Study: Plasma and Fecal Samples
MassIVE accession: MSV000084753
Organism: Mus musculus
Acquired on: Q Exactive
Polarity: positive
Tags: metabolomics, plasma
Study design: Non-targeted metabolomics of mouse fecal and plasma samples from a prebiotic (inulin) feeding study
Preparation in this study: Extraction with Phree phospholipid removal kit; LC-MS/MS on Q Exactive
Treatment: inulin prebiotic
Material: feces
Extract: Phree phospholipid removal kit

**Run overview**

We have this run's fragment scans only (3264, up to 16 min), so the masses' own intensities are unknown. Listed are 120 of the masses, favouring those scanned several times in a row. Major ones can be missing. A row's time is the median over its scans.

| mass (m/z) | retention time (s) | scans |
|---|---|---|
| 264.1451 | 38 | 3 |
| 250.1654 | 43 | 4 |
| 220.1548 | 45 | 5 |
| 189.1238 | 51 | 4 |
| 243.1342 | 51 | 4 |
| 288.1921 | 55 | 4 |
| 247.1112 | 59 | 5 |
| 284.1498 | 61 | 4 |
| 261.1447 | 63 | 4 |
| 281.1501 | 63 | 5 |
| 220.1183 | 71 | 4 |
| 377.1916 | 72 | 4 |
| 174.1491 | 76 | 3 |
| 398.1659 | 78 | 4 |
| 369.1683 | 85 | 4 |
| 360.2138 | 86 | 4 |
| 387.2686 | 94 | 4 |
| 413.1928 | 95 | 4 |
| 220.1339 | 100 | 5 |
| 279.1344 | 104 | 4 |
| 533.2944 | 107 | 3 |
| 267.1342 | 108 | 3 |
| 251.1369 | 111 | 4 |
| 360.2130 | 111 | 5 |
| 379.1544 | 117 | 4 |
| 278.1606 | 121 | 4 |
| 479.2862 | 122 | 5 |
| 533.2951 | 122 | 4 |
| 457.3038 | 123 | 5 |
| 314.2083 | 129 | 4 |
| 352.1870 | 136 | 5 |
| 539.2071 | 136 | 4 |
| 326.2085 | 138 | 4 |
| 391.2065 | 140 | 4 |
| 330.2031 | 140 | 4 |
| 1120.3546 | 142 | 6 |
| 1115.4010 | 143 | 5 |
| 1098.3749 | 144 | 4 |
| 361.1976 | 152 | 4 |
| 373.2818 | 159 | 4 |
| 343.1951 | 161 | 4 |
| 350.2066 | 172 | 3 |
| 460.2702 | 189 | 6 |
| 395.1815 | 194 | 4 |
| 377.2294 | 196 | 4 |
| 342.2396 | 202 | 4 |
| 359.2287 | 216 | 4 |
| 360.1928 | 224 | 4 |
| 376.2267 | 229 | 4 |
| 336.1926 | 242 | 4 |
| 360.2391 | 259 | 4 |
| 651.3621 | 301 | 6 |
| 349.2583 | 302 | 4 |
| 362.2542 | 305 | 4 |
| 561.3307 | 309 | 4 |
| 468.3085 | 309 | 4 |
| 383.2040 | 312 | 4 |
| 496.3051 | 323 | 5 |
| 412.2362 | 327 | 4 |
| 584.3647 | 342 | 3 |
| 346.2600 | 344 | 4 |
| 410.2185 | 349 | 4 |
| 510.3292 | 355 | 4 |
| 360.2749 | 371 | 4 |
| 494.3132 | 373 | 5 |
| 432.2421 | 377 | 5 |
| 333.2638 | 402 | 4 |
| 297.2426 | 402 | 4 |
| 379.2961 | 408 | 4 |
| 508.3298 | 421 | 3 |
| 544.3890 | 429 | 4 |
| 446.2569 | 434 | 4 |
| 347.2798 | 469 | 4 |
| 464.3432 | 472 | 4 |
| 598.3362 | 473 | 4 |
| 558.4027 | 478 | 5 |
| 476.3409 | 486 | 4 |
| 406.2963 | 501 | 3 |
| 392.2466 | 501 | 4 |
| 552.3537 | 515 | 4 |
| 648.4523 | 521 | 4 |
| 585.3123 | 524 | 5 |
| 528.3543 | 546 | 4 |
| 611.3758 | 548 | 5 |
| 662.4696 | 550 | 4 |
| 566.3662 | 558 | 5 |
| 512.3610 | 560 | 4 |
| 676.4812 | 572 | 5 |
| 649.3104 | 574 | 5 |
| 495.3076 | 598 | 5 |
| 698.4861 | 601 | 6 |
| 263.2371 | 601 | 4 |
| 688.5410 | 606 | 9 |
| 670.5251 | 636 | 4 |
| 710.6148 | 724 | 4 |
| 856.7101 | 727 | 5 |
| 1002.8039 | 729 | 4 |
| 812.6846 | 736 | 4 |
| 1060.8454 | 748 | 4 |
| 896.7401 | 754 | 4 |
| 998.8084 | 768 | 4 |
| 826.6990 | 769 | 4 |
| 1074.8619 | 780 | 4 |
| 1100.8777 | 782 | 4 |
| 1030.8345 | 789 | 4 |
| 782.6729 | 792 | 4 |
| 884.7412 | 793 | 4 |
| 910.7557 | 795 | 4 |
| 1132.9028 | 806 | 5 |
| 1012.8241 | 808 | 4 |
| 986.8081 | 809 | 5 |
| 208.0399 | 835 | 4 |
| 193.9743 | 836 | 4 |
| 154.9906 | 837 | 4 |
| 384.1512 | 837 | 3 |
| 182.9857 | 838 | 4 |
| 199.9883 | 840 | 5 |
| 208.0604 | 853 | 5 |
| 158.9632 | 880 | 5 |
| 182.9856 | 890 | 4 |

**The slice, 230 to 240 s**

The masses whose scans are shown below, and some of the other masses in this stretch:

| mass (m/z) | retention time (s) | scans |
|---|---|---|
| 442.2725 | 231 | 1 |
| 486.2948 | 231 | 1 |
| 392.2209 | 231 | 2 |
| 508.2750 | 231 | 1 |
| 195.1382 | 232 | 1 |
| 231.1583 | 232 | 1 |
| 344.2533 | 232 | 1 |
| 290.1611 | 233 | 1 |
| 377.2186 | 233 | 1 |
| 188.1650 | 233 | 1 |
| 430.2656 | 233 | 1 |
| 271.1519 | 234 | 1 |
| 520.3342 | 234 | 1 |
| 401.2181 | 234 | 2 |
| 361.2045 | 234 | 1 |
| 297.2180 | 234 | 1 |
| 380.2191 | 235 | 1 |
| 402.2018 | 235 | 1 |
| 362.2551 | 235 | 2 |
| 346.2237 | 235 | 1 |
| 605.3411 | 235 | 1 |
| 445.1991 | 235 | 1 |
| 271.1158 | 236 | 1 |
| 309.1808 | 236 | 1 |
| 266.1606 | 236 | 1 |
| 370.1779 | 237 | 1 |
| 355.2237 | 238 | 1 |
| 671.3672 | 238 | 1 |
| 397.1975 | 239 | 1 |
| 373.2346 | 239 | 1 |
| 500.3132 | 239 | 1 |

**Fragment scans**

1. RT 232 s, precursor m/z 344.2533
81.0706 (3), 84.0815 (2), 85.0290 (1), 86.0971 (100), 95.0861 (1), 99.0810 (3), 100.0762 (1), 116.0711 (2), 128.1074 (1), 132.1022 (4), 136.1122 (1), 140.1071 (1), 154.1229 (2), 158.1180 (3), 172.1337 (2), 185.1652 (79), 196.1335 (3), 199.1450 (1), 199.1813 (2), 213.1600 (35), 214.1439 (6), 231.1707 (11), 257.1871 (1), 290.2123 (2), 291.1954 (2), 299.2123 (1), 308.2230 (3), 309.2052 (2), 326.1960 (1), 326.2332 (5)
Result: [M+H]+ of C17H33N3O4; a weak lead is Val-Leu-Ile, CCC(C)C(NC(=O)C(CC(C)C)NC(=O)C(N)C(C)C)C(=O)O or something close to it. Class: Polypeptides.
Peak formulas, by exact mass:
231.1707 C11H23N2O3+
214.1439 C11H20NO3+
213.1600 C11H21N2O2+
185.1652 C10H21N2O+
86.0971 C5H12N+

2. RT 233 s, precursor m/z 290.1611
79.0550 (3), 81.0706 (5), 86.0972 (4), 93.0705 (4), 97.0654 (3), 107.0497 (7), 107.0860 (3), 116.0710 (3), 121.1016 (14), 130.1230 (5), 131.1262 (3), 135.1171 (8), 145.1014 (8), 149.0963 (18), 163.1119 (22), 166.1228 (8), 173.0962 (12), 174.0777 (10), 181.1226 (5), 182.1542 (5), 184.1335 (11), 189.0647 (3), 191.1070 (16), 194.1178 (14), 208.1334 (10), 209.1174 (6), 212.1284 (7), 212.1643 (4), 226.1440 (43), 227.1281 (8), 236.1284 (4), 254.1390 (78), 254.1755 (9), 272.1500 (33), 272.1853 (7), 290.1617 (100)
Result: Best ion formula, uncertain: C13H24NO6+. This spectrum alone may not be enough to confirm it.
Peak formulas, by exact mass:
290.1617 C13H24NO6+ precursor
272.1500 C13H22NO5+
254.1390 C13H20NO4+
236.1284 C13H18NO3+
227.1281 C12H19O4+
226.1440 C12H20NO3+
212.1643 C12H22NO2+
212.1284 C11H18NO3+
209.1174 C12H17O3+
208.1334 C12H18NO2+
194.1178 C11H16NO2+
191.1070 C12H15O2+
184.1335 C10H18NO2+
182.1542 C11H20NO+
181.1226 C11H17O2+
173.0962 C12H13O+
166.1228 C10H16NO+
163.1119 C11H15O+
149.0963 C10H13O+
145.1014 C11H13+
135.1171 C10H15+
130.1230 C7H16NO+
121.1016 C9H13+
116.0710 C5H10NO2+
107.0860 C8H11+
107.0497 C7H7O+
93.0705 C7H9+
86.0972 C5H12N+
81.0706 C6H9+
79.0550 C6H7+

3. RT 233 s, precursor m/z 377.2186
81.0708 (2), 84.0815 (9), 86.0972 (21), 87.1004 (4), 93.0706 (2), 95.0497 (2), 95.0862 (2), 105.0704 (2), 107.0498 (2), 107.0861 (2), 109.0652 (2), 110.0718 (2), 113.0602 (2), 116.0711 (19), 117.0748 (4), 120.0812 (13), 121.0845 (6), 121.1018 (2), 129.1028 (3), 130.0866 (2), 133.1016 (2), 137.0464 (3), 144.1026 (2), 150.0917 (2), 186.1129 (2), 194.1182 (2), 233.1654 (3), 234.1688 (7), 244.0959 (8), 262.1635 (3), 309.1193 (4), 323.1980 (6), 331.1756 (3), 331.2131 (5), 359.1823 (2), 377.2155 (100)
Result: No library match. Candidate ion formulas, none certain: C19H29N4O4+ 0.38. Precursor loses CH2O2 to 331.2131. Fragments with one fitting formula: 144.1026 C7H14NO2+, 133.1016 C10H13+, 129.1028 C6H13N2O+, 121.1018 C9H13+, 120.0812 C8H10N+, 116.0711 C5H10NO2+, 113.0602 C6H9O2+, 109.0652 C7H9O+, 107.0861 C8H11+, 107.0498 C7H7O+, 105.0704 C8H9+, 95.0862 C7H11+, 95.0497 C6H7O+, 93.0706 C7H9+, 86.0972 C5H12N+, 84.0815 C5H10N+, 81.0708 C6H9+.

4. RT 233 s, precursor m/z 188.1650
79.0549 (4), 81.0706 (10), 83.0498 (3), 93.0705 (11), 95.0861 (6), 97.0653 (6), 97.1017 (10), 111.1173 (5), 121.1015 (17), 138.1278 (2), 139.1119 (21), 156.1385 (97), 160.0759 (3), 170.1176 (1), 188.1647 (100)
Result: Composition C10H22NO2+; not identified further.
Peak formulas, by exact mass:
188.1647 C10H22NO2+ precursor
156.1385 C9H18NO+
139.1119 C9H15O+
121.1015 C9H13+
111.1173 C8H15+
97.1017 C7H13+
97.0653 C6H9O+
95.0861 C7H11+
93.0705 C7H9+
81.0706 C6H9+

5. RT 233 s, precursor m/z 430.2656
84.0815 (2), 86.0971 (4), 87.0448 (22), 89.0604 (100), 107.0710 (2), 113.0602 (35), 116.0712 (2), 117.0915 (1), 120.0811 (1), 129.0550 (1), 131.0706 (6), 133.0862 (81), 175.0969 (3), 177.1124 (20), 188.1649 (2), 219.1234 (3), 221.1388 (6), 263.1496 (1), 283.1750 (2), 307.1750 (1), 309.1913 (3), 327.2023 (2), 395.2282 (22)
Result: Ion C18H40NO10+, likely [M+NH4]+ of C18H36O10; structure open.
Structure candidates for C18H36O10 [M+NH4]+, most likely first:
O=C(O)CCCOCCOCCOCCOCCOCCOCCOCCO (in silico): 0.08
COC(=O)CCOCCOCCOCCOCCOCCOCCOCCO: 0.08
O=CCOCCOCCOCCOCCOCCOCCOCCOCCO (in silico): 0.04
other: 0.80
Peak formulas, by exact mass:
395.2282 C18H35O9+
221.1388 C10H21O5+
177.1124 C8H17O4+
133.0862 C6H13O3+
131.0706 C6H11O3+
113.0602 C6H9O2+
89.0604 C4H9O2+
87.0448 C4H7O2+

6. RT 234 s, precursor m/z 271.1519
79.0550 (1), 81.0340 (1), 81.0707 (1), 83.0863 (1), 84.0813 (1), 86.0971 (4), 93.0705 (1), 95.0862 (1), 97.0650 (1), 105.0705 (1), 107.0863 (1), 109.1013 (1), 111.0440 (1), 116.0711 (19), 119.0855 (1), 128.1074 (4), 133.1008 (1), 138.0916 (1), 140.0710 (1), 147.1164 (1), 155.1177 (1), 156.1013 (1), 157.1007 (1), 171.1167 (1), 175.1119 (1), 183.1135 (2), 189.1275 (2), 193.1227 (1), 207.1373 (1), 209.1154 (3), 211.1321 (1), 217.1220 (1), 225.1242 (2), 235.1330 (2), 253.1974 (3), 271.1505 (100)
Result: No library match. Formula: undetermined. Fragments with one fitting formula: 171.1167 C13H15+, 119.0855 C9H11+, 105.0705 C8H9+, 86.0971 C5H12N+.

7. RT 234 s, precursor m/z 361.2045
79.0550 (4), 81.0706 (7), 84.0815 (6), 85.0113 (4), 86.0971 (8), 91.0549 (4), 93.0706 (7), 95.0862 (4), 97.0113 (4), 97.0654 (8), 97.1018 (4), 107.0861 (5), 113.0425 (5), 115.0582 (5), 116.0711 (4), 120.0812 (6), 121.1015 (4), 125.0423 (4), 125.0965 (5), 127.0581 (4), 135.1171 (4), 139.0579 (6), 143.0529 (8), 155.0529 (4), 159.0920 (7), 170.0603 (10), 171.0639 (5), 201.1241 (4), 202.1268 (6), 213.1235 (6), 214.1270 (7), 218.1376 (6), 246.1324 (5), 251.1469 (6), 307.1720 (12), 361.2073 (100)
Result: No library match. Formula: undetermined. Precursor loses 3 H2O to 307.1720. Fragments with one fitting formula: 159.0920 C10H11N2+, 135.1171 C10H15+, 121.1015 C9H13+, 120.0812 C8H10N+, 116.0711 C5H10NO2+, 107.0861 C8H11+, 97.1018 C7H13+, 97.0654 C6H9O+, 95.0862 C7H11+, 93.0706 C7H9+, 91.0549 C7H7+, 86.0971 C5H12N+, 84.0815 C5H10N+, 81.0706 C6H9+, 79.0550 C6H7+.

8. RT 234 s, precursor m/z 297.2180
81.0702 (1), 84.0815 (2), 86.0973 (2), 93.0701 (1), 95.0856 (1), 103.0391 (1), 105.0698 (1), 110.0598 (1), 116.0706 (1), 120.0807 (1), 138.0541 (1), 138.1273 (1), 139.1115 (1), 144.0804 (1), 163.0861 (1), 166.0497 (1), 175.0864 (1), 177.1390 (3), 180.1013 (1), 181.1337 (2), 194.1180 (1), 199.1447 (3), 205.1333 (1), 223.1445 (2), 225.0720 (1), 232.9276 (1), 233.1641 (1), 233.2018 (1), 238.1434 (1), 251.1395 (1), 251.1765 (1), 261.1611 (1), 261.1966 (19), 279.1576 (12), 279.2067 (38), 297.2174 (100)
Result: Ion C16H29N2O3+, likely [M+H]+ of C16H28N2O3; structure open.
Peak formulas, by exact mass:
297.2174 C16H29N2O3+ precursor
279.2067 C16H27N2O2+
261.1966 C16H25N2O+
223.1445 C12H19N2O2+
199.1447 C10H19N2O2+
181.1337 C10H17N2O+
177.1390 C11H17N2+
86.0973 C5H12N+
84.0815 C5H10N+

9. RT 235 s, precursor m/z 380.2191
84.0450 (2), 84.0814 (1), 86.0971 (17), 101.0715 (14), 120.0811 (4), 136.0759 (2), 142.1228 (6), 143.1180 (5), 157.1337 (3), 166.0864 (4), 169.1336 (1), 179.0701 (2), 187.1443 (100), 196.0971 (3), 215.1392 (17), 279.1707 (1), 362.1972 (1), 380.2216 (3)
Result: Ion C19H30N3O5+, likely [M+H]+ of C19H29N3O5; structure open.
Structure candidates for C19H29N3O5 [M+H]+, most likely first:
Thr-Ile-Phe, CCC(C)C(NC(=O)C(N)C(C)O)C(=O)NC(Cc1ccccc1)C(=O)O: 0.44
Thr-Leu-Phe, CC(C)CC(NC(=O)C(N)C(C)O)C(=O)NC(Cc1ccccc1)C(=O)O: 0.07
other: 0.49
Peak formulas, by exact mass:
380.2216 C19H30N3O5+ precursor
215.1392 C10H19N2O3+
187.1443 C9H19N2O2+
143.1180 C7H15N2O+
142.1228 C8H16NO+
101.0715 C4H9N2O+
86.0971 C5H12N+

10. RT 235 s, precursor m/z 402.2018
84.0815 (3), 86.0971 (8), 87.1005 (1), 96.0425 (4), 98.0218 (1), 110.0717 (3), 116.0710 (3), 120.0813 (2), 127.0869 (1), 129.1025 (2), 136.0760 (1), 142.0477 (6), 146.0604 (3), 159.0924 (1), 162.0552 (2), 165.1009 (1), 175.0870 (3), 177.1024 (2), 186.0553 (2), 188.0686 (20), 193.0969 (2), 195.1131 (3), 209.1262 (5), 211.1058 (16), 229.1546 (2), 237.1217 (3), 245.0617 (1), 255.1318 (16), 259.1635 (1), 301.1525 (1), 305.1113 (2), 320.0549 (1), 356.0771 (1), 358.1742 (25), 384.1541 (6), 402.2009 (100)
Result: Appears at about the same time as scan 9, and the two masses fit one molecule, C19H29N3O5, as [M+H]+ there and [M+Na]+ here. [M+Na]+ of C19H29N3O5; a weak lead is Ile-Thr-Phe, CCC(C)C(N)C(=O)NC(C(=O)NC(Cc1ccccc1)C(=O)O)C(C)O or something close to it.
Peak formulas, by exact mass:
402.2009 C19H29N3NaO5+ precursor
358.1742 C17H25N3NaO4+
305.1113 C13H18N2NaO5+
301.1525 C15H22N2NaO3+
259.1635 C10H24N2NaO4+
255.1318 C10H20N2NaO4+
237.1217 C10H18N2NaO3+
229.1546 C11H21N2O3+
211.1058 C8H16N2NaO3+
209.1262 C9H18N2NaO2+
195.1131 C10H15N2O2+
193.0969 C10H13N2O2+
188.0686 C9H11NNaO2+
186.0553 C11H8NO2+
177.1024 C10H13N2O+
175.0870 C10H11N2O+
162.0552 C9H8NO2+
159.0924 C10H11N2+
146.0604 C9H8NO+
142.0477 C4H9NNaO3+
136.0760 C8H10NO+
129.1025 C6H13N2O+
120.0813 C8H10N+
116.0710 C5H10NO2+
110.0717 C5H8N3+
98.0218 C2H5NNaO2+
96.0425 C3H7NNaO+
86.0971 C5H12N+
84.0815 C5H10N+

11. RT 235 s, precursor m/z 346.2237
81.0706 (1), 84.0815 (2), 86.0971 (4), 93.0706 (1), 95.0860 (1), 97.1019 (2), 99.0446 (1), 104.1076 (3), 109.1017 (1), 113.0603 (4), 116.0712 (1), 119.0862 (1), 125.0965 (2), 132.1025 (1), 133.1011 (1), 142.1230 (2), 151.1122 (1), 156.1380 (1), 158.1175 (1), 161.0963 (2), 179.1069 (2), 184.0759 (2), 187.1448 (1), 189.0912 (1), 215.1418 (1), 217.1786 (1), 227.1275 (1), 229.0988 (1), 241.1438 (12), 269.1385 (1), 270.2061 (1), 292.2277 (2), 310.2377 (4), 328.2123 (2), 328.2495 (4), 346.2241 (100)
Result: Best ion formula, uncertain: C17H32NO6+. This scan alone may not settle the call.
Peak formulas, by exact mass:
346.2241 C17H32NO6+ precursor
328.2123 C17H30NO5+
270.2061 C15H28NO3+
269.1385 C14H21O5+
241.1438 C13H21O4+
227.1275 C12H19O4+
189.0912 C12H13O2+
184.0759 C12H10NO+
179.1069 C11H15O2+
161.0963 C11H13O+
158.1175 C8H16NO2+
156.1380 C9H18NO+
151.1122 C10H15O+
142.1230 C8H16NO+
133.1011 C10H13+
132.1025 C6H14NO2+
125.0965 C8H13O+
119.0862 C9H11+
116.0712 C5H10NO2+
113.0603 C6H9O2+
109.1017 C8H13+
104.1076 C5H14NO+
99.0446 C5H7O2+
97.1019 C7H13+
95.0860 C7H11+
93.0706 C7H9+
86.0971 C5H12N+
84.0815 C5H10N+
81.0706 C6H9+

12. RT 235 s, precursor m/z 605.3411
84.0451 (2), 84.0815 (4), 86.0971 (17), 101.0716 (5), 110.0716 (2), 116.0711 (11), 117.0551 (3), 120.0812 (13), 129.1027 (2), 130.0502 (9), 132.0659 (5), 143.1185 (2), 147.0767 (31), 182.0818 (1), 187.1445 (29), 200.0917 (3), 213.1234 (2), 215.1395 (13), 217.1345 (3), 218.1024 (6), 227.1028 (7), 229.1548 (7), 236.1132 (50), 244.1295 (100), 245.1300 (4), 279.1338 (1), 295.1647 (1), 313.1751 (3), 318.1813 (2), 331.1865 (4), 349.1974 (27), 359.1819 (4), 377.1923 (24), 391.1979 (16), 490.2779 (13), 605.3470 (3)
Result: Ion C27H49N4O11+, likely [M+H]+ of C27H48N4O11; structure open. This scan alone may not settle the call.
Peak formulas, by exact mass:
605.3470 C27H49N4O11+ precursor
490.2779 C22H40N3O9+
391.1979 C18H31O9+
377.1923 C16H29N2O8+
349.1974 C15H29N2O7+
331.1865 C15H27N2O6+
244.1295 C10H18N3O4+
236.1132 C9H18NO6+
229.1548 C11H21N2O3+
227.1028 C10H15N2O4+
218.1024 C9H16NO5+
215.1395 C10H19N2O3+
187.1445 C9H19N2O2+
147.0767 C5H11N2O3+
132.0659 C5H10NO3+
130.0502 C5H8NO3+
120.0812 C8H10N+
116.0711 C5H10NO2+
101.0716 C4H9N2O+
86.0971 C5H12N+

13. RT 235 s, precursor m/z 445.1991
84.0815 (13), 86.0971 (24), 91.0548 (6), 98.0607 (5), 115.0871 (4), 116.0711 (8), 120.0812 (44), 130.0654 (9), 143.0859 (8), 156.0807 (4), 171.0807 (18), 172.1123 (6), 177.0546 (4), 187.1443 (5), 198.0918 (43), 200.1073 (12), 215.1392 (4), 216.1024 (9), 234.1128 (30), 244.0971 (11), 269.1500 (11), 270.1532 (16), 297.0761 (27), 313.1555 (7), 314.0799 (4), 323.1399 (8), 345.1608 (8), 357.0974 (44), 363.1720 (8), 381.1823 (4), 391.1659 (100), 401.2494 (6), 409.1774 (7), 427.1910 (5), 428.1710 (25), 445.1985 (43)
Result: Best ion formula, uncertain: C23H29N2O7+.
Peak formulas, by exact mass:
445.1985 C23H29N2O7+ precursor
428.1710 C23H26NO7+
409.1774 C23H25N2O5+
391.1659 C23H23N2O4+
381.1823 C22H25N2O4+
363.1720 C22H23N2O3+
357.0974 C19H17O7+
345.1608 C22H21N2O2+
323.1399 C19H19N2O3+
313.1555 C18H21N2O3+
297.0761 C17H13O5+
269.1500 C13H21N2O4+
244.0971 C14H14NO3+
234.1128 C13H16NO3+
216.1024 C13H14NO2+
215.1392 C10H19N2O3+
200.1073 C13H14NO+
198.0918 C13H12NO+
187.1443 C9H19N2O2+
172.1123 C12H14N+
171.0807 C12H11O+
143.0859 C11H11+
130.0654 C9H8N+
120.0812 C8H10N+
116.0711 C5H10NO2+
115.0871 C5H11N2O+
98.0607 C5H8NO+
91.0548 C7H7+
86.0971 C5H12N+
84.0815 C5H10N+

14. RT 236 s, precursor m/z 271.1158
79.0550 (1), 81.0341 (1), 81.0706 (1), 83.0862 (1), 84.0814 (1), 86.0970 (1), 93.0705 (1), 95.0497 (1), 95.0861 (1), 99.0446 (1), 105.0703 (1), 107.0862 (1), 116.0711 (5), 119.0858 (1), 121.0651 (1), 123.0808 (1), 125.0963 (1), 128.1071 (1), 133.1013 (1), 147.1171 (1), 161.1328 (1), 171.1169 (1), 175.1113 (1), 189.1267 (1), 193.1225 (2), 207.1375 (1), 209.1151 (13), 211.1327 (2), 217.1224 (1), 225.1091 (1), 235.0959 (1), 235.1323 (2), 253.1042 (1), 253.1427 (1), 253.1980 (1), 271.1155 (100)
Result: Ion C11H20NaO6+, likely [M+Na]+ of C11H20O6; structure open. This ion alone may not settle the call.
Peak formulas, by exact mass:
271.1155 C11H20NaO6+ precursor
253.1042 C11H18NaO5+
225.1091 C10H18NaO4+
209.1151 C10H18NaO3+
133.1013 C10H13+
125.0963 C8H13O+
123.0808 C8H11O+
121.0651 C8H9O+
119.0858 C9H11+
107.0862 C8H11+
105.0703 C8H9+
99.0446 C5H7O2+
95.0861 C7H11+
95.0497 C6H7O+
93.0705 C7H9+
83.0862 C6H11+
81.0706 C6H9+
81.0341 C5H5O+
79.0550 C6H7+

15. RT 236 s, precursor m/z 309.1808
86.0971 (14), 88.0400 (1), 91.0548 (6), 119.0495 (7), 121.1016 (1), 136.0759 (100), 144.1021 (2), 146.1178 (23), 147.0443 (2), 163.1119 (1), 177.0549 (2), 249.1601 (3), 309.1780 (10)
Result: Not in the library, but it fragments like H-Tyr-Leu-OH (CC(C)CC(NC(=O)C(N)Cc1ccc(O)cc1)C(=O)O) offset by +14.0157 = +CH2. Formula C16H24N2O4, [M+H]+. Suggests one more CH2 (methylated form or homolog). The formula is firmer than the structure.
Peak formulas, by exact mass:
249.1601 C14H21N2O2+
147.0443 C9H7O2+
146.1178 C7H16NO2+
144.1021 C7H14NO2+
136.0759 C8H10NO+
119.0495 C8H7O+
91.0548 C7H7+
86.0971 C5H12N+

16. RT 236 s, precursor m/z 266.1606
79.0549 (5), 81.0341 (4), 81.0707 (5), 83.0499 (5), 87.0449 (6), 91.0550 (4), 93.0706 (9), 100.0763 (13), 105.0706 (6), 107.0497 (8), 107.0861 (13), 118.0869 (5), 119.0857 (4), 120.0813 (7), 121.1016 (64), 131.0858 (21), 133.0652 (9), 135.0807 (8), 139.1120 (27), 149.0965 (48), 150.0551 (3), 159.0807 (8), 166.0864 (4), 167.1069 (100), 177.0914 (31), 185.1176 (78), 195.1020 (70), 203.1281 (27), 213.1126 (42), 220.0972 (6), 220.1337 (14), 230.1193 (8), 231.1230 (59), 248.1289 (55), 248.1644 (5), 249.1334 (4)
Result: Elutes with scan 14, and together they fit one molecule, C11H20O6, as [M+Na]+ there and [M+NH4]+ here. [M+NH4]+ of C11H20O6; a weak lead is 2,3-dihydroxyundecanedioic acid, O=C(O)CCCCCCCC(O)C(O)C(=O)O or something close to it.
Structure candidates for C11H20O6 [M+NH4]+, most likely first:
2,3-dihydroxyundecanedioic acid, O=C(O)CCCCCCCC(O)C(O)C(=O)O: 0.24
other: 0.76
Peak formulas, by exact mass:
231.1230 C11H19O5+
213.1126 C11H17O4+
203.1281 C10H19O4+
195.1020 C11H15O3+
185.1176 C10H17O3+
177.0914 C11H13O2+
167.1069 C10H15O2+
166.0864 C9H12NO2+
149.0965 C10H13O+
139.1120 C9H15O+
135.0807 C9H11O+
133.0652 C9H9O+
131.0858 C10H11+
121.1016 C9H13+
119.0857 C9H11+
107.0861 C8H11+
107.0497 C7H7O+
105.0706 C8H9+
93.0706 C7H9+
87.0449 C4H7O2+
83.0499 C5H7O+
81.0707 C6H9+
79.0549 C6H7+

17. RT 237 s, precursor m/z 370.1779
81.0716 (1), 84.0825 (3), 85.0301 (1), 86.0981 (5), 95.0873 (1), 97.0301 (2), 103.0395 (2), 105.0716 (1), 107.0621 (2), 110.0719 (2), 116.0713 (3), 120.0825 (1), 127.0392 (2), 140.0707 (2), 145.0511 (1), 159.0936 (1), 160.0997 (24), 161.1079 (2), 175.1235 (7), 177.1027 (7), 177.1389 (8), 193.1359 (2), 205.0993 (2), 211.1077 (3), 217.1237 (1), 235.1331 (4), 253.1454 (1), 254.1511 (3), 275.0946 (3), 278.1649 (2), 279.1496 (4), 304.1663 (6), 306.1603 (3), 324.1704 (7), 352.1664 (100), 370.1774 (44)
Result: Ion C20H24N3O4+, likely [M+H]+ of C20H23N3O4; structure open.
Peak formulas, by exact mass:
370.1774 C20H24N3O4+ precursor
352.1664 C20H22N3O3+
324.1704 C19H22N3O2+
304.1663 C16H22N3O3+
279.1496 C18H19N2O+
177.1389 C11H17N2+
177.1027 C10H13N2O+
175.1235 C11H15N2+
160.0997 C10H12N2+•

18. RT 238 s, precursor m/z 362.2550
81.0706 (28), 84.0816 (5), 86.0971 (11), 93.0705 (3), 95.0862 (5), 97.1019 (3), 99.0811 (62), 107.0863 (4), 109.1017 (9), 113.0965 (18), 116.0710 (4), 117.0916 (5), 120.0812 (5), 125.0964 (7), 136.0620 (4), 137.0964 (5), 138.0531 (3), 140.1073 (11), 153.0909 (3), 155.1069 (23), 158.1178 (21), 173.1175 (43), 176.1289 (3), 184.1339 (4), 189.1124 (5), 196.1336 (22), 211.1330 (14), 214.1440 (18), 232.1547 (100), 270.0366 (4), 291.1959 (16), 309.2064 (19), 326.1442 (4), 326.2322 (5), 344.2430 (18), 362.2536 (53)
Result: Ion C18H36NO6+; neutral C18H35NO6, RDBE 2; structure open.
Peak formulas, by exact mass:
362.2536 C18H36NO6+ precursor
344.2430 C18H34NO5+
326.2322 C18H32NO4+
309.2064 C18H29O4+
291.1959 C18H27O3+
232.1547 C11H22NO4+
214.1440 C11H20NO3+
196.1336 C11H18NO2+
189.1124 C9H17O4+
173.1175 C9H17O3+
158.1178 C8H16NO2+
155.1069 C9H15O2+
140.1073 C8H14NO+
137.0964 C9H13O+
125.0964 C8H13O+
120.0812 C8H10N+
117.0916 C6H13O2+
113.0965 C7H13O+
109.1017 C8H13+
99.0811 C6H11O+
95.0862 C7H11+
86.0971 C5H12N+
84.0816 C5H10N+
81.0706 C6H9+

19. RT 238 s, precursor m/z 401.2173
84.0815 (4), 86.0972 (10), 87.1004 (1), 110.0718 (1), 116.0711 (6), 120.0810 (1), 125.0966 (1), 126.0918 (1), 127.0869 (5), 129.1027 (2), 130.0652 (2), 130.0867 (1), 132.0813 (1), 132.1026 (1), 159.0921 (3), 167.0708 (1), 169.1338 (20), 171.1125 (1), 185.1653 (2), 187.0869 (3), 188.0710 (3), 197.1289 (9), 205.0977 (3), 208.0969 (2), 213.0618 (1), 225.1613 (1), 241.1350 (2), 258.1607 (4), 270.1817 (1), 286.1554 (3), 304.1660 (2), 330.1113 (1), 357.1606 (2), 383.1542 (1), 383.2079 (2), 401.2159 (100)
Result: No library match. Candidate ion formulas, none certain: C21H29N4O4+ 0.11. Fragments with one fitting formula: 159.0921 C10H11N2+, 132.0813 C9H10N+, 130.0652 C9H8N+, 120.0810 C8H10N+, 116.0711 C5H10NO2+, 86.0972 C5H12N+, 84.0815 C5H10N+.

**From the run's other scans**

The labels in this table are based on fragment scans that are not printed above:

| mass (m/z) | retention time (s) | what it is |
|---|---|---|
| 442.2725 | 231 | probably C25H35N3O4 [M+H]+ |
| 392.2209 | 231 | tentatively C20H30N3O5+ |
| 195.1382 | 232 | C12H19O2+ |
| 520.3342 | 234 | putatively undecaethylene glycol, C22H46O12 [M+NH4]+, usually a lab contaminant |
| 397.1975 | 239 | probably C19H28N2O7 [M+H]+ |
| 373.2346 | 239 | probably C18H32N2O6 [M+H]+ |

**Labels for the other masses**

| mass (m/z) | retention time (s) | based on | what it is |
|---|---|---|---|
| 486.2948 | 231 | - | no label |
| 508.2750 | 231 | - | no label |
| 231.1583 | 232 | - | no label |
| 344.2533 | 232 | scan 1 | tentatively Val-Leu-Ile or an isomer, C17H33N3O4 [M+H]+ |
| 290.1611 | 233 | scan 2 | tentatively C13H24NO6+ |
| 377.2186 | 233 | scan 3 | no label |
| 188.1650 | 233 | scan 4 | C10H22NO2+ |
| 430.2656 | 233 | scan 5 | probably C18H36O10 [M+NH4]+ |
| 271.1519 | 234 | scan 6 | no label |
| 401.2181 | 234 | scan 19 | no label |
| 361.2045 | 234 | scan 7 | no label |
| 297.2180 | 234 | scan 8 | probably C16H28N2O3 [M+H]+ |
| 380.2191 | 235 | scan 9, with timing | probably [M+H]+ of the molecule that gives 402.2018 (tentatively Ile-Thr-Phe or an isomer) |
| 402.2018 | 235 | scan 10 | tentatively Ile-Thr-Phe or an isomer, C19H29N3O5 [M+Na]+ |
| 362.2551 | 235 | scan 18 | C18H36NO6+ |
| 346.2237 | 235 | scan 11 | tentatively C17H32NO6+ |
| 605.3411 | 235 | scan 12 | probably C27H48N4O11 [M+H]+ |
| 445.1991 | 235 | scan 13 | tentatively C23H29N2O7+ |
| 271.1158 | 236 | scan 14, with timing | probably [M+Na]+ of the molecule that gives 266.1606 (tentatively 2,3-dihydroxyundecanedioic acid or an isomer) |
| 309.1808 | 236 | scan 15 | probably C16H24N2O4 [M+H]+ |
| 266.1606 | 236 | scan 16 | tentatively 2,3-dihydroxyundecanedioic acid or an isomer, C11H20O6 [M+NH4]+ |
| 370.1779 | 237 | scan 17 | probably C20H23N3O4 [M+H]+ |
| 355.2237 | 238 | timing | probably [M+H-H2O]+ of the molecule that gives 373.2346 (C18H32N2O6) |
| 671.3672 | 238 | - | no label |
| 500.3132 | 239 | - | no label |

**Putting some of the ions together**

- At 235 s, 2 masses probably come from one molecule, tentatively Ile-Thr-Phe or an isomer (C19H29N3O5): 402.2018 [M+Na]+ and 380.2191 [M+H]+.
- At 236 s, 2 masses probably come from one molecule, tentatively 2,3-dihydroxyundecanedioic acid or an isomer (C11H20O6): 266.1606 [M+NH4]+ and 271.1158 [M+Na]+.
- At 239 s, 2 masses probably come from one molecule, C18H32N2O6: 373.2346 [M+H]+ and 355.2237 [M+H-H2O]+.